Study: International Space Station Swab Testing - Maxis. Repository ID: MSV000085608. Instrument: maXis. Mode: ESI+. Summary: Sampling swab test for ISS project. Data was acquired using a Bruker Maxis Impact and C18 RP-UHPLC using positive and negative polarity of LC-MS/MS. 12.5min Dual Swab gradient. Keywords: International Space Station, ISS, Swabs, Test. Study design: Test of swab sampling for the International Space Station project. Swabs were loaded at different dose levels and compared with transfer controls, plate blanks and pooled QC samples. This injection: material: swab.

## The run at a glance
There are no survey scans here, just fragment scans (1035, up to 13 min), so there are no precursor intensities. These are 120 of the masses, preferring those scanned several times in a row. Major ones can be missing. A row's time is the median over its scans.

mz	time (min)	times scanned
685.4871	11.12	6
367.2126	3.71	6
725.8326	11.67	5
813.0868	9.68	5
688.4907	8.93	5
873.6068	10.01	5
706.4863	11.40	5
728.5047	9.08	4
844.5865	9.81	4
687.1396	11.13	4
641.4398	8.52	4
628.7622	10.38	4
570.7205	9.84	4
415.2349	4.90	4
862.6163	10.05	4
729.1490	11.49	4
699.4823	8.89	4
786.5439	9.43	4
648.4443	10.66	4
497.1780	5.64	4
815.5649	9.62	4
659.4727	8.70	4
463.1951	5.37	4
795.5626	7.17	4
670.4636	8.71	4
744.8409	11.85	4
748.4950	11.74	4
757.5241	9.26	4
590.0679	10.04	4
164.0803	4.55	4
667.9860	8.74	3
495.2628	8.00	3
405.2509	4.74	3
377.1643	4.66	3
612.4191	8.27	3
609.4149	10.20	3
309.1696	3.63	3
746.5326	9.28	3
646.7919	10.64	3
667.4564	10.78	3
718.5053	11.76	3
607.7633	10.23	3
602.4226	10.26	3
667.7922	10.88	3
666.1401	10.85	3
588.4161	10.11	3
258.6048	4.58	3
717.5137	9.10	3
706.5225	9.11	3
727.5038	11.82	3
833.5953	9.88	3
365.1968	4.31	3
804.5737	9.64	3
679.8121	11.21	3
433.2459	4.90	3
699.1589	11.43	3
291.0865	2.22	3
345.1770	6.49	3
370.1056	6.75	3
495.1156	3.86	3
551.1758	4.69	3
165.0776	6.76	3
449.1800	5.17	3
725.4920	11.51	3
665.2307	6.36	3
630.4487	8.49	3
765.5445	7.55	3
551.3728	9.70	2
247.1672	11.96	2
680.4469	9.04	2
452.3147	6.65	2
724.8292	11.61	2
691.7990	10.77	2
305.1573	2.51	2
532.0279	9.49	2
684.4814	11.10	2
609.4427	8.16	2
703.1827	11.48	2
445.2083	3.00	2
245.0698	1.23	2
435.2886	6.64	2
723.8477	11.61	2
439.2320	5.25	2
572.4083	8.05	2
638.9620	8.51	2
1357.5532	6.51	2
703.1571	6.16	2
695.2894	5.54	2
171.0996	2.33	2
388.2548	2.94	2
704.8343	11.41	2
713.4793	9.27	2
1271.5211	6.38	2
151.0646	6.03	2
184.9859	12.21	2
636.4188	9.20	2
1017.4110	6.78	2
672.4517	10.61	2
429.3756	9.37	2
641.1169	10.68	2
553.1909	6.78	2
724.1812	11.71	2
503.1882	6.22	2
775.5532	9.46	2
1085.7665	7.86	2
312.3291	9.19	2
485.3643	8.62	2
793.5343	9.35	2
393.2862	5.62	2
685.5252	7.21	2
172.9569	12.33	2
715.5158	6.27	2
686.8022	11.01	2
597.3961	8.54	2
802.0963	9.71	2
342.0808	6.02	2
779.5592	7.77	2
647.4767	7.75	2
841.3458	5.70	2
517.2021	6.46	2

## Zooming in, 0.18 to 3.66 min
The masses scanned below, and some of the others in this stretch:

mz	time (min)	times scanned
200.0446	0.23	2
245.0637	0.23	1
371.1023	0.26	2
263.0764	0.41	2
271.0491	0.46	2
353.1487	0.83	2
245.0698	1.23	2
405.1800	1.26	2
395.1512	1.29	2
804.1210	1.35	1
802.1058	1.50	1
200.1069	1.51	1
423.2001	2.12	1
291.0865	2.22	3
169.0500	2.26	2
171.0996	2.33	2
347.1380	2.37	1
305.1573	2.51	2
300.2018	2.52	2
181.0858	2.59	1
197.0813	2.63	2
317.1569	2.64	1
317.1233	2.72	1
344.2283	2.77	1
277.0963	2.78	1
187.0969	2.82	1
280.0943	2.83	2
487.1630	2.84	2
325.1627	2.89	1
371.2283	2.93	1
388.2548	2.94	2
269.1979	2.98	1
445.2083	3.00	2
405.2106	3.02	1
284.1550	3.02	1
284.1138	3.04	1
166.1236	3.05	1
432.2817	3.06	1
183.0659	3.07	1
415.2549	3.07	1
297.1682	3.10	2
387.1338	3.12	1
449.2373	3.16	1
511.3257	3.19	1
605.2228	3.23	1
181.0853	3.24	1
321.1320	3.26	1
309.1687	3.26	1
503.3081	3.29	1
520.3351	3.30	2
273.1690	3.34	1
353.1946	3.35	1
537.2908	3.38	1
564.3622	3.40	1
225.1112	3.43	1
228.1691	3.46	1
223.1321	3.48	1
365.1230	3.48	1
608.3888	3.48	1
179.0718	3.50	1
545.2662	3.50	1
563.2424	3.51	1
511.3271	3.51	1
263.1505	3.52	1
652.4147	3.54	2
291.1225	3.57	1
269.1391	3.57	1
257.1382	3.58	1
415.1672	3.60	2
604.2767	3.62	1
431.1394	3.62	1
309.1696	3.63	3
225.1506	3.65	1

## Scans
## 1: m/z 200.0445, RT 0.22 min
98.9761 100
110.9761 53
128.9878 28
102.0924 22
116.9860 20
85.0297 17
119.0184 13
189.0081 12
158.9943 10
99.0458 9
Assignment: Reads as calcium adduct ion (CaC4H13N2O3Na+).

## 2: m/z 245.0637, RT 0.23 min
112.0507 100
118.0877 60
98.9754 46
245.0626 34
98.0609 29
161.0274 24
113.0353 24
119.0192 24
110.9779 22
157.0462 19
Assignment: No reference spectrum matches. Formula: undetermined.

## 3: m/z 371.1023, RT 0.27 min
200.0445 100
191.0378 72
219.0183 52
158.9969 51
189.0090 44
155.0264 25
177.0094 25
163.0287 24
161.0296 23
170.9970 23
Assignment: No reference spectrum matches. Formula: undetermined. Neutral losses: C6H12O6 to 191.0378.

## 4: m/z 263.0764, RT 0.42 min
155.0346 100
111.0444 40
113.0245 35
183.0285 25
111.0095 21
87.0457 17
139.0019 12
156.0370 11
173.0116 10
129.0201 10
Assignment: Ion formula probably C10H15O8+.
Peak formulas, by exact mass: 183.0285 C8H7O5+; 155.0346 C7H7O4+; 129.0201 C5H5O4+; 113.0245 C5H5O3+; 111.0444 C6H7O2+; 111.0095 C5H3O3+; 87.0457 C4H7O2+

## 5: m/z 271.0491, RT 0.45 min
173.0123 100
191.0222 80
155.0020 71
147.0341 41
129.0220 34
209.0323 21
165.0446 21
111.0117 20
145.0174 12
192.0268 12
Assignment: Likely metal adduct ion.

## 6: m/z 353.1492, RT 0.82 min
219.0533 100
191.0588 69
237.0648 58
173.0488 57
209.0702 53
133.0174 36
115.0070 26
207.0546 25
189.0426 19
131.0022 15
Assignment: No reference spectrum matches. Candidate ion formulas, none certain: C12H25N4O6S+, score 0.12.

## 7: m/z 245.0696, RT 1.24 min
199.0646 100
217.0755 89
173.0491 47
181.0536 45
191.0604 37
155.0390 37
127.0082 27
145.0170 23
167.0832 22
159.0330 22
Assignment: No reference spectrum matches. Candidate ion formulas, none certain: C8H13N4O3S+, score 0.57. If right, neutral C8H12N4O3S, [M+H]+. Under C8H13N4O3S+: peaks explained: 217.0755 C7H13N4O2S+, 199.0646 C7H11N4OS+, 191.0604 C5H11N4O2S+, 181.0536 C7H9N4S+, 173.0491 C5H9N4OS+, 167.0832 C8H11N2O2+, 159.0330 C4H7N4OS+, 155.0390 C5H7N4S+. Neutral losses: CO to 217.0755, CH2O2 to 199.0646, CH2O2 + H2O to 181.0536.

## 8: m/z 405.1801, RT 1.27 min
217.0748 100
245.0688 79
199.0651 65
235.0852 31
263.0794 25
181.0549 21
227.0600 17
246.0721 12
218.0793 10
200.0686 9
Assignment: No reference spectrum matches. Candidate ion formulas, none certain: C16H29N4O6S+, score 0.09.

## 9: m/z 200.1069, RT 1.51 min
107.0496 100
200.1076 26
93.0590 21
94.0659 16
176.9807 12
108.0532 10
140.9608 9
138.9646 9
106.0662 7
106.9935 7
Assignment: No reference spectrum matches. Candidate ion formulas, none certain: C13H14NO+, score 0.95. If right, neutral C13H13NO, [M+H]+. Under C13H14NO+: fragments: 107.0496 C7H7O+, 106.0662 C7H8N+, 94.0659 C6H8N+.

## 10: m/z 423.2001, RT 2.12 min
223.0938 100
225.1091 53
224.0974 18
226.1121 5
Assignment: Ion formula probably C20H32NaO8+.
Peak formulas, by exact mass: 225.1091 C10H18NaO4+; 223.0938 C10H16NaO4+

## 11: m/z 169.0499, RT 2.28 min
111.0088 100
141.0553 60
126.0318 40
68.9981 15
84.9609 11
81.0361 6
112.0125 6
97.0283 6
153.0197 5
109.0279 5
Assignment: [M+H]+ of C8H8O4; best candidate, uncertain: 2,6-Dimethoxyquinone, COC1=CC(=O)C=C(OC)C1=O.
Possible structures for C8H8O4 [M+H]+ (probability): 2,6-Dimethoxyquinone, COC1=CC(=O)C=C(OC)C1=O, p=59%; 2,5-Dimethoxy-1,4-benzoquinone, COC1=CC(=O)C(OC)=CC1=O, p=14%; 4,5-dimethoxycyclohexa-3,5-diene-1,2-dione, COC1=CC(=O)C(=O)C=C1OC, p=5%; 3,5-dimethoxycyclohexa-3,5-diene-1,2-dione, COC1=CC(=O)C(=O)C(OC)=C1, p=4%; something else, p=18%
Peak formulas, by exact mass: 153.0197 C7H5O4+ loss of CH4; 141.0553 C7H9O3+ loss of CO; 111.0088 C5H3O3+ loss of C3H6O; 109.0279 C6H5O2+ loss of C2H4O2; 97.0283 C5H5O2+ loss of C3H4O2; 68.9981 C3HO2+

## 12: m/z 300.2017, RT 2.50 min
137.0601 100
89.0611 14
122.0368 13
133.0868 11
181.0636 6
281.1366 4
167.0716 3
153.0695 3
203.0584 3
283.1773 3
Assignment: Likely Hexaethylene glycol, OCCOCCOCCOCCOCCOCCO (C12H26O7, [M+NH4]+).
Possible structures for C12H26O7 [M+NH4]+ (probability): Hexaethylene glycol, OCCOCCOCCOCCOCCOCCO, p=83%; something else, p=17%
Peak formulas, by exact mass: 137.0601 C8H9O2+; 133.0868 C6H13O3+ (piece *CCOCCOCCO); 89.0611 C4H9O2+ (piece *CCOCCO)

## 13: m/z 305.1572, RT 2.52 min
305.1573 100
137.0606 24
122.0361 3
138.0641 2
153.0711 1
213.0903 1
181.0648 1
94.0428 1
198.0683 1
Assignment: Elutes with scan 12, and together they fit one molecule, C12H26O7, as [M+NH4]+ there and [M+Na]+ here. Likely Hexaethylene glycol, OCCOCCOCCOCCOCCOCCO (C12H26O7, [M+Na]+). This ion alone may not settle the call.
Peak formulas, by exact mass: 305.1573 precursor; 137.0606 C8H9O2+

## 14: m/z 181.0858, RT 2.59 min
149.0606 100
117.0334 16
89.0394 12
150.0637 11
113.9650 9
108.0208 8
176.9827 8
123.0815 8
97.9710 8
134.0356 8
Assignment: Likely formula C10H12O3 ([M+H]+, ion C10H13O3+).
Peak formulas, by exact mass: 149.0606 C9H9O2+ loss of CH4O; 123.0815 C8H11O+ loss of C2H2O2; 117.0334 C8H5O+; 89.0394 C7H5+ loss of C3H8O3

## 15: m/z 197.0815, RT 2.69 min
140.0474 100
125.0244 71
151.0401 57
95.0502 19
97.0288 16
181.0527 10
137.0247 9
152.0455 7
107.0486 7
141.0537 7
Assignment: The ion is C10H13O4+.
Peak formulas, by exact mass: 151.0401 C8H7O3+ loss of C2H6O; 137.0247 C7H5O3+ loss of C3H8O; 125.0244 C6H5O3+ loss of C4H8O; 107.0486 C7H7O+ loss of C3H6O3; 97.0288 C5H5O2+; 95.0502 C6H7O+

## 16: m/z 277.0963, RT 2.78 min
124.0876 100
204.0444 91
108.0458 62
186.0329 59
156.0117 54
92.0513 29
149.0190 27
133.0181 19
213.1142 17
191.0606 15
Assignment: Reads as calcium adduct ion (CaC8H19N3O5+).

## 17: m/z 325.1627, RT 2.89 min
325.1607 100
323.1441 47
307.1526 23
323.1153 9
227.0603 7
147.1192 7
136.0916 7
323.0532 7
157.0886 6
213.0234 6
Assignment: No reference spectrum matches. Candidate ion formulas, none certain: C12H25N2O8+, score 0.14. Neutral losses: H2O to 307.1526.

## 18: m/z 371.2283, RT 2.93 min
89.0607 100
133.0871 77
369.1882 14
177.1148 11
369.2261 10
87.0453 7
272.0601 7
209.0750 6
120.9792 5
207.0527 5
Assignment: Likely Octaethylene glycol, OCCOCCOCCOCCOCCOCCOCCOCCO (C16H34O9, [M+H]+). A better scan would help confirm this.
Possible structures for C16H34O9 [M+H]+ (probability): Octaethylene glycol, OCCOCCOCCOCCOCCOCCOCCOCCO, p=81%; something else, p=19%
Peak formulas, by exact mass: 177.1148 C8H17O4+ (piece *CCOCCOCCOCCO); 133.0871 C6H13O3+ (piece *CCOCCOCCO); 89.0607 C4H9O2+ (piece *CCOCCO); 87.0453 C4H7O2+

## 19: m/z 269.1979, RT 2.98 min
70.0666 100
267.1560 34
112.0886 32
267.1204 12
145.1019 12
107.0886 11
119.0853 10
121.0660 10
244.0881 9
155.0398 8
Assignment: Ion formula probably C13H25N4O2+. A better scan would help confirm this.
Peak formulas, by exact mass: 145.1019 C11H13+; 121.0660 C8H9O+; 119.0853 C9H11+; 70.0666 C4H8N+

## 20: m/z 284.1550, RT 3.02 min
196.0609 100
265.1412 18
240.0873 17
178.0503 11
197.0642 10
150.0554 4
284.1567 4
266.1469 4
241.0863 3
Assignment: Reads as calcium adduct ion (CaC13H26NO3+).

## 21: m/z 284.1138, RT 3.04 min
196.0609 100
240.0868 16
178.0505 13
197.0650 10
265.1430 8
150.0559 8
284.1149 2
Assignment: Ion formula probably C13H18NO6+.
Possible structures for C13H17NO6 [M+H]+ (probability): Cc1nc(C)c(C(=O)OCCO)cc1C(=O)OCCO (in silico), p=13%; something else, p=87%
Peak formulas, by exact mass: 284.1149 precursor; 240.0868 C11H14NO5+ loss of C2H4O; 196.0609 C9H10NO4+ loss of C4H8O2; 178.0505 C9H8NO3+; 150.0559 C8H8NO2+

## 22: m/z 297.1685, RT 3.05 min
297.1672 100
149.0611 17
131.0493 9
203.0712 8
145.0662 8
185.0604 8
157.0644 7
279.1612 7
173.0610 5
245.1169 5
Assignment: Ion formula probably C16H25O5+.
Peak formulas, by exact mass: 297.1672 precursor; 279.1612 C16H23O4+ loss of H2O; 245.1169 C15H17O3+; 157.0644 C11H9O+; 149.0611 C9H9O2+; 145.0662 C10H9O+; 131.0493 C9H7O+

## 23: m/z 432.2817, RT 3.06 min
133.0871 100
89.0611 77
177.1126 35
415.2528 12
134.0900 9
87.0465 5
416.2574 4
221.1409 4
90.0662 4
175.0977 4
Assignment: Likely Nonaethylene glycol, OCCOCCOCCOCCOCCOCCOCCOCCOCCO (C18H38O10, [M+NH4]+).
Possible structures for C18H38O10 [M+NH4]+ (probability): Nonaethylene glycol, OCCOCCOCCOCCOCCOCCOCCOCCOCCO, p=87%; something else, p=13%
Peak formulas, by exact mass: 415.2528 C18H39O10+ loss of NH3; 177.1126 C8H17O4+ (piece *CCOCCOCCOCCO); 133.0871 C6H13O3+ (piece *CCOCCOCCO); 89.0611 C4H9O2+ (piece *CCOCCO)

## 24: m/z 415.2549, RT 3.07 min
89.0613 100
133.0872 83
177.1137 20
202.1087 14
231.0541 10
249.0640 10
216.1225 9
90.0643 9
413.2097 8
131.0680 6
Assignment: Comes out with scan 23, and together they fit one molecule, C18H38O10, as [M+NH4]+ there and [M+H]+ here. Likely Nonaethylene glycol, OCCOCCOCCOCCOCCOCCOCCOCCOCCO (C18H38O10, [M+H]+).
Possible structures for C18H38O10 [M+H]+ (probability): Nonaethylene glycol, OCCOCCOCCOCCOCCOCCOCCOCCOCCO, p=77%; something else, p=23%
Peak formulas, by exact mass: 177.1137 C8H17O4+ (piece *CCOCCOCCOCCO); 133.0872 C6H13O3+ (piece *CCOCCOCCO); 89.0613 C4H9O2+ (piece *CCOCCO)

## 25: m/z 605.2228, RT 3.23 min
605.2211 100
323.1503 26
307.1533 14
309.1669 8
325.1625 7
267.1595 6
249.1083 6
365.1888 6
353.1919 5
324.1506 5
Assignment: [M+Na]+ of C28H38O13; a weak lead is Lyoniresinol 9'-glucoside, COc1cc(C2c3c(cc(OC)c(O)c3OC)CC(CO)C2COC2OC(CO)C(O)C(O)C2O)cc(OC)c1O or something close to it.
Peak formulas, by exact mass: 605.2211 precursor; 249.1083 C12H18NaO4+

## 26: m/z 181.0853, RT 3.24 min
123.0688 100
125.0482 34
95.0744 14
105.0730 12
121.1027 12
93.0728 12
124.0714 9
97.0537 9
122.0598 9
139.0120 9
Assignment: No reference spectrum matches. Formula: undetermined. By mass alone: 121.1027 C9H13+.

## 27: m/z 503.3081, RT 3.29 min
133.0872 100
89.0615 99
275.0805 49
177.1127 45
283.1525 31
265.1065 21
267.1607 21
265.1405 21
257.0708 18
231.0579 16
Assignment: Likely undecaethylene glycol, OCCOCCOCCOCCOCCOCCOCCOCCOCCOCCOCCO (C22H46O12, [M+H]+).
Possible structures for C22H46O12 [M+H]+ (probability): undecaethylene glycol, OCCOCCOCCOCCOCCOCCOCCOCCOCCOCCOCCO, p=83%; something else, p=17%
Peak formulas, by exact mass: 267.1607 C15H23O4+; 265.1065 C14H17O5+; 177.1127 C8H17O4+ (piece *CCOCCOCCOCCO); 133.0872 C6H13O3+ (piece *CCOCCOCCO); 89.0615 C4H9O2+ (piece *CCOCCO)

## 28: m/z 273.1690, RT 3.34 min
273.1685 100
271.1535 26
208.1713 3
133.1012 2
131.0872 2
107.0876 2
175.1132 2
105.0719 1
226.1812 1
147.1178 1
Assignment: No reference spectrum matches. Candidate ion formulas, none certain: C14H25O5+, score 0.50. By mass alone: 107.0876 C8H11+.

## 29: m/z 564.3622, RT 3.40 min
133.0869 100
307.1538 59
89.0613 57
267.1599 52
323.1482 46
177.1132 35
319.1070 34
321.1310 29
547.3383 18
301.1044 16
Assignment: Likely dodecaethylene glycol, OCCOCCOCCOCCOCCOCCOCCOCCOCCOCCOCCOCCO (C24H50O13, [M+NH4]+).
Possible structures for C24H50O13 [M+NH4]+ (probability): dodecaethylene glycol, OCCOCCOCCOCCOCCOCCOCCOCCOCCOCCOCCOCCO, p=70%; something else, p=30%
Peak formulas, by exact mass: 547.3383 C24H51O13+ loss of NH3; 307.1538 C17H23O5+; 267.1599 C15H23O4+; 177.1132 C8H17O4+ (piece *CCOCCOCCOCCO); 133.0869 C6H13O3+ (piece *CCOCCOCCO); 89.0613 C4H9O2+ (piece *CCOCCO)

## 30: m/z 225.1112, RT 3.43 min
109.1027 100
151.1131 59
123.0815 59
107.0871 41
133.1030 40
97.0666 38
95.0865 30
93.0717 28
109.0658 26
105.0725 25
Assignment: Ion formula probably C12H17O4+.
Peak formulas, by exact mass: 151.1131 C10H15O+ loss of C2H2O3; 133.1030 C10H13+ loss of C2H4O4; 123.0815 C8H11O+; 109.1027 C8H13+; 109.0658 C7H9O+; 107.0871 C8H11+; 97.0666 C6H9O+; 95.0865 C7H11+; 93.0717 C7H9+

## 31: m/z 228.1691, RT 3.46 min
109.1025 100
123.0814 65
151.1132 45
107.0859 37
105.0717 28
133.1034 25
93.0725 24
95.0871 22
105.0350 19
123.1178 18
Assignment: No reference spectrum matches. Formula: undetermined. By mass alone: 123.1178 C9H15+.

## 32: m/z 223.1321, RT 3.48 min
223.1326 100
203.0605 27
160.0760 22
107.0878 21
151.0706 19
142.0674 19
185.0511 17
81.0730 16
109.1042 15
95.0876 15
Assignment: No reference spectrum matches. Formula: undetermined. By mass alone: 95.0876 C7H11+.

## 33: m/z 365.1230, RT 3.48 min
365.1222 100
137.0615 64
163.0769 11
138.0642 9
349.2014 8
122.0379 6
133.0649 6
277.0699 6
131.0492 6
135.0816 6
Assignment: Ion formula probably C19H17N4O4+.
Peak formulas, by exact mass: 365.1222 precursor; 277.0699 C15H9N4O2+ loss of C4H8O2; 163.0769 C10H11O2+; 137.0615 C8H9O2+; 135.0816 C9H11O+; 133.0649 C9H9O+; 131.0492 C9H7O+

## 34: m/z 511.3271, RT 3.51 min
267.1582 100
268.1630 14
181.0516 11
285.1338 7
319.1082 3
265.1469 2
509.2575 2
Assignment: The ion is C26H48NaO8+. A better scan would help confirm this.
Peak formulas, by exact mass: 181.0516 C9H9O4+

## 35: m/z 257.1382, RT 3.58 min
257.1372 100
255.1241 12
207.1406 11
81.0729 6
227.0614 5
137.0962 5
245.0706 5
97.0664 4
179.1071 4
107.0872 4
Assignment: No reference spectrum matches. Formula: undetermined. By mass alone: 107.0872 C8H11+.

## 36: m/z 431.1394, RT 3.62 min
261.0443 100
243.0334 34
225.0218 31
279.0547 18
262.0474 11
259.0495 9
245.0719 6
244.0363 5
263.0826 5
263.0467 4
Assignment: Reads as iron adduct ion (FeC18H31O8+).

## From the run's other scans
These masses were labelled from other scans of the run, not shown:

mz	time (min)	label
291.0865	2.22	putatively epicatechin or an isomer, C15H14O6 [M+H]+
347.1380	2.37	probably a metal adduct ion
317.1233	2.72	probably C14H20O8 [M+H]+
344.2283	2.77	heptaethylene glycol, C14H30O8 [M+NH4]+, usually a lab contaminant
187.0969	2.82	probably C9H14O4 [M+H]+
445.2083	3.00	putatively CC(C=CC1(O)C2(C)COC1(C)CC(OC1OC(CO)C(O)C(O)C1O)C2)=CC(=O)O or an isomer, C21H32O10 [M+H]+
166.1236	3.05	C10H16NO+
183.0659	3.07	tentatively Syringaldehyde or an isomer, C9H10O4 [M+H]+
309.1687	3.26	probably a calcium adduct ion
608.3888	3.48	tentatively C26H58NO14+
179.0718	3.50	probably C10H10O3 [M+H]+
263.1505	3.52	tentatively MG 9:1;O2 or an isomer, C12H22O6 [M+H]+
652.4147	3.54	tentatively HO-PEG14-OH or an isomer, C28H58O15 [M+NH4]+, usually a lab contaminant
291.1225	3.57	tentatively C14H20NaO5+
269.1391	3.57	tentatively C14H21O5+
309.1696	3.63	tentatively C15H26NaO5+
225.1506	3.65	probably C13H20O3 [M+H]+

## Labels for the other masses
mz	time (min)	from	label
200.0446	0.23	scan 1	probably a calcium adduct ion
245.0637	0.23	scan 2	unlabelled
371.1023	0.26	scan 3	unlabelled
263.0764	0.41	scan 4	tentatively C10H15O8+
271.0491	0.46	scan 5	probably a metal adduct ion
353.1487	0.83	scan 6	unlabelled
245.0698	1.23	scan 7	unlabelled
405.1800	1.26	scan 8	unlabelled
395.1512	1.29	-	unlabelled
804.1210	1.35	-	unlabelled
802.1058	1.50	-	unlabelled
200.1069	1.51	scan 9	unlabelled
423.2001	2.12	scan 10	tentatively C20H32NaO8+
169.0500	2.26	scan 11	tentatively 2,6-Dimethoxyquinone, C8H8O4 [M+H]+
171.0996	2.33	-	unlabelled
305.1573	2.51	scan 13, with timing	probably [M+Na]+ of the molecule that gives 300.2018 (likely Hexaethylene glycol), usually a lab contaminant
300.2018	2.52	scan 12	likely Hexaethylene glycol, C12H26O7 [M+NH4]+, usually a lab contaminant
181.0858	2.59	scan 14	probably C10H12O3 [M+H]+
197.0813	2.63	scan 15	C10H13O4+
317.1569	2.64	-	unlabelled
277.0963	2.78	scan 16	probably a calcium adduct ion
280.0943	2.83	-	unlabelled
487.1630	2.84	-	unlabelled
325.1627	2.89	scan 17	unlabelled
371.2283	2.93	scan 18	likely Octaethylene glycol, C16H34O9 [M+H]+, usually a lab contaminant
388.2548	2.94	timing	probably [M+NH4]+ of the molecule that gives 371.2283 (likely Octaethylene glycol), usually a lab contaminant
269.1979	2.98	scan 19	tentatively C13H25N4O2+
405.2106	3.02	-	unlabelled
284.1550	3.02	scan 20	probably a calcium adduct ion
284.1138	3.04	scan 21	tentatively C13H18NO6+
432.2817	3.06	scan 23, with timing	probably [M+NH4]+ of the molecule that gives 415.2549 (likely Nonaethylene glycol), usually a lab contaminant
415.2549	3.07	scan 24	likely Nonaethylene glycol, C18H38O10 [M+H]+, usually a lab contaminant
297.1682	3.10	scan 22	tentatively C16H25O5+
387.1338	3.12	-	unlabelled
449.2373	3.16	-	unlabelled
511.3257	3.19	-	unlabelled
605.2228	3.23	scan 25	tentatively Lyoniresinol 9'-glucoside or an isomer, C28H38O13 [M+Na]+
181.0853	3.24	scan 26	unlabelled
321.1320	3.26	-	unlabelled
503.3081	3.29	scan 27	likely undecaethylene glycol, C22H46O12 [M+H]+, usually a lab contaminant
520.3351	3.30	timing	probably [M+NH4]+ of the molecule that gives 503.3081 (likely undecaethylene glycol), usually a lab contaminant
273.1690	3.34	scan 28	unlabelled
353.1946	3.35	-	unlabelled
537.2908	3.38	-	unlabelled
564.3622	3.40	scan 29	likely dodecaethylene glycol, C24H50O13 [M+NH4]+, usually a lab contaminant
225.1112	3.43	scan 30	tentatively C12H17O4+
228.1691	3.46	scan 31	unlabelled
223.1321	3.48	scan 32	unlabelled
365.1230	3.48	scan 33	tentatively C19H17N4O4+
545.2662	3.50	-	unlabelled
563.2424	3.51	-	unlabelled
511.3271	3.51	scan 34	probably C26H48NaO8+
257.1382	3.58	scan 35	unlabelled
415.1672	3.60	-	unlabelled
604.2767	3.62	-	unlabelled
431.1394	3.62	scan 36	probably an iron adduct ion

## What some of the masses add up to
- At 2.52 min, 2 masses probably come from one molecule, likely Hexaethylene glycol (C12H26O7), usually a lab contaminant: 300.2018 [M+NH4]+ and 305.1573 [M+Na]+.
- At 2.93 min, 2 masses probably come from one molecule, likely Octaethylene glycol (C16H34O9), usually a lab contaminant: 371.2283 [M+H]+ and 388.2548 [M+NH4]+.
- At 3.07 min, 2 masses probably come from one molecule, likely Nonaethylene glycol (C18H38O10), usually a lab contaminant: 415.2549 [M+H]+ and 432.2817 [M+NH4]+.
- At 3.29 min, 2 masses probably come from one molecule, likely undecaethylene glycol (C22H46O12), usually a lab contaminant: 503.3081 [M+H]+ and 520.3351 [M+NH4]+.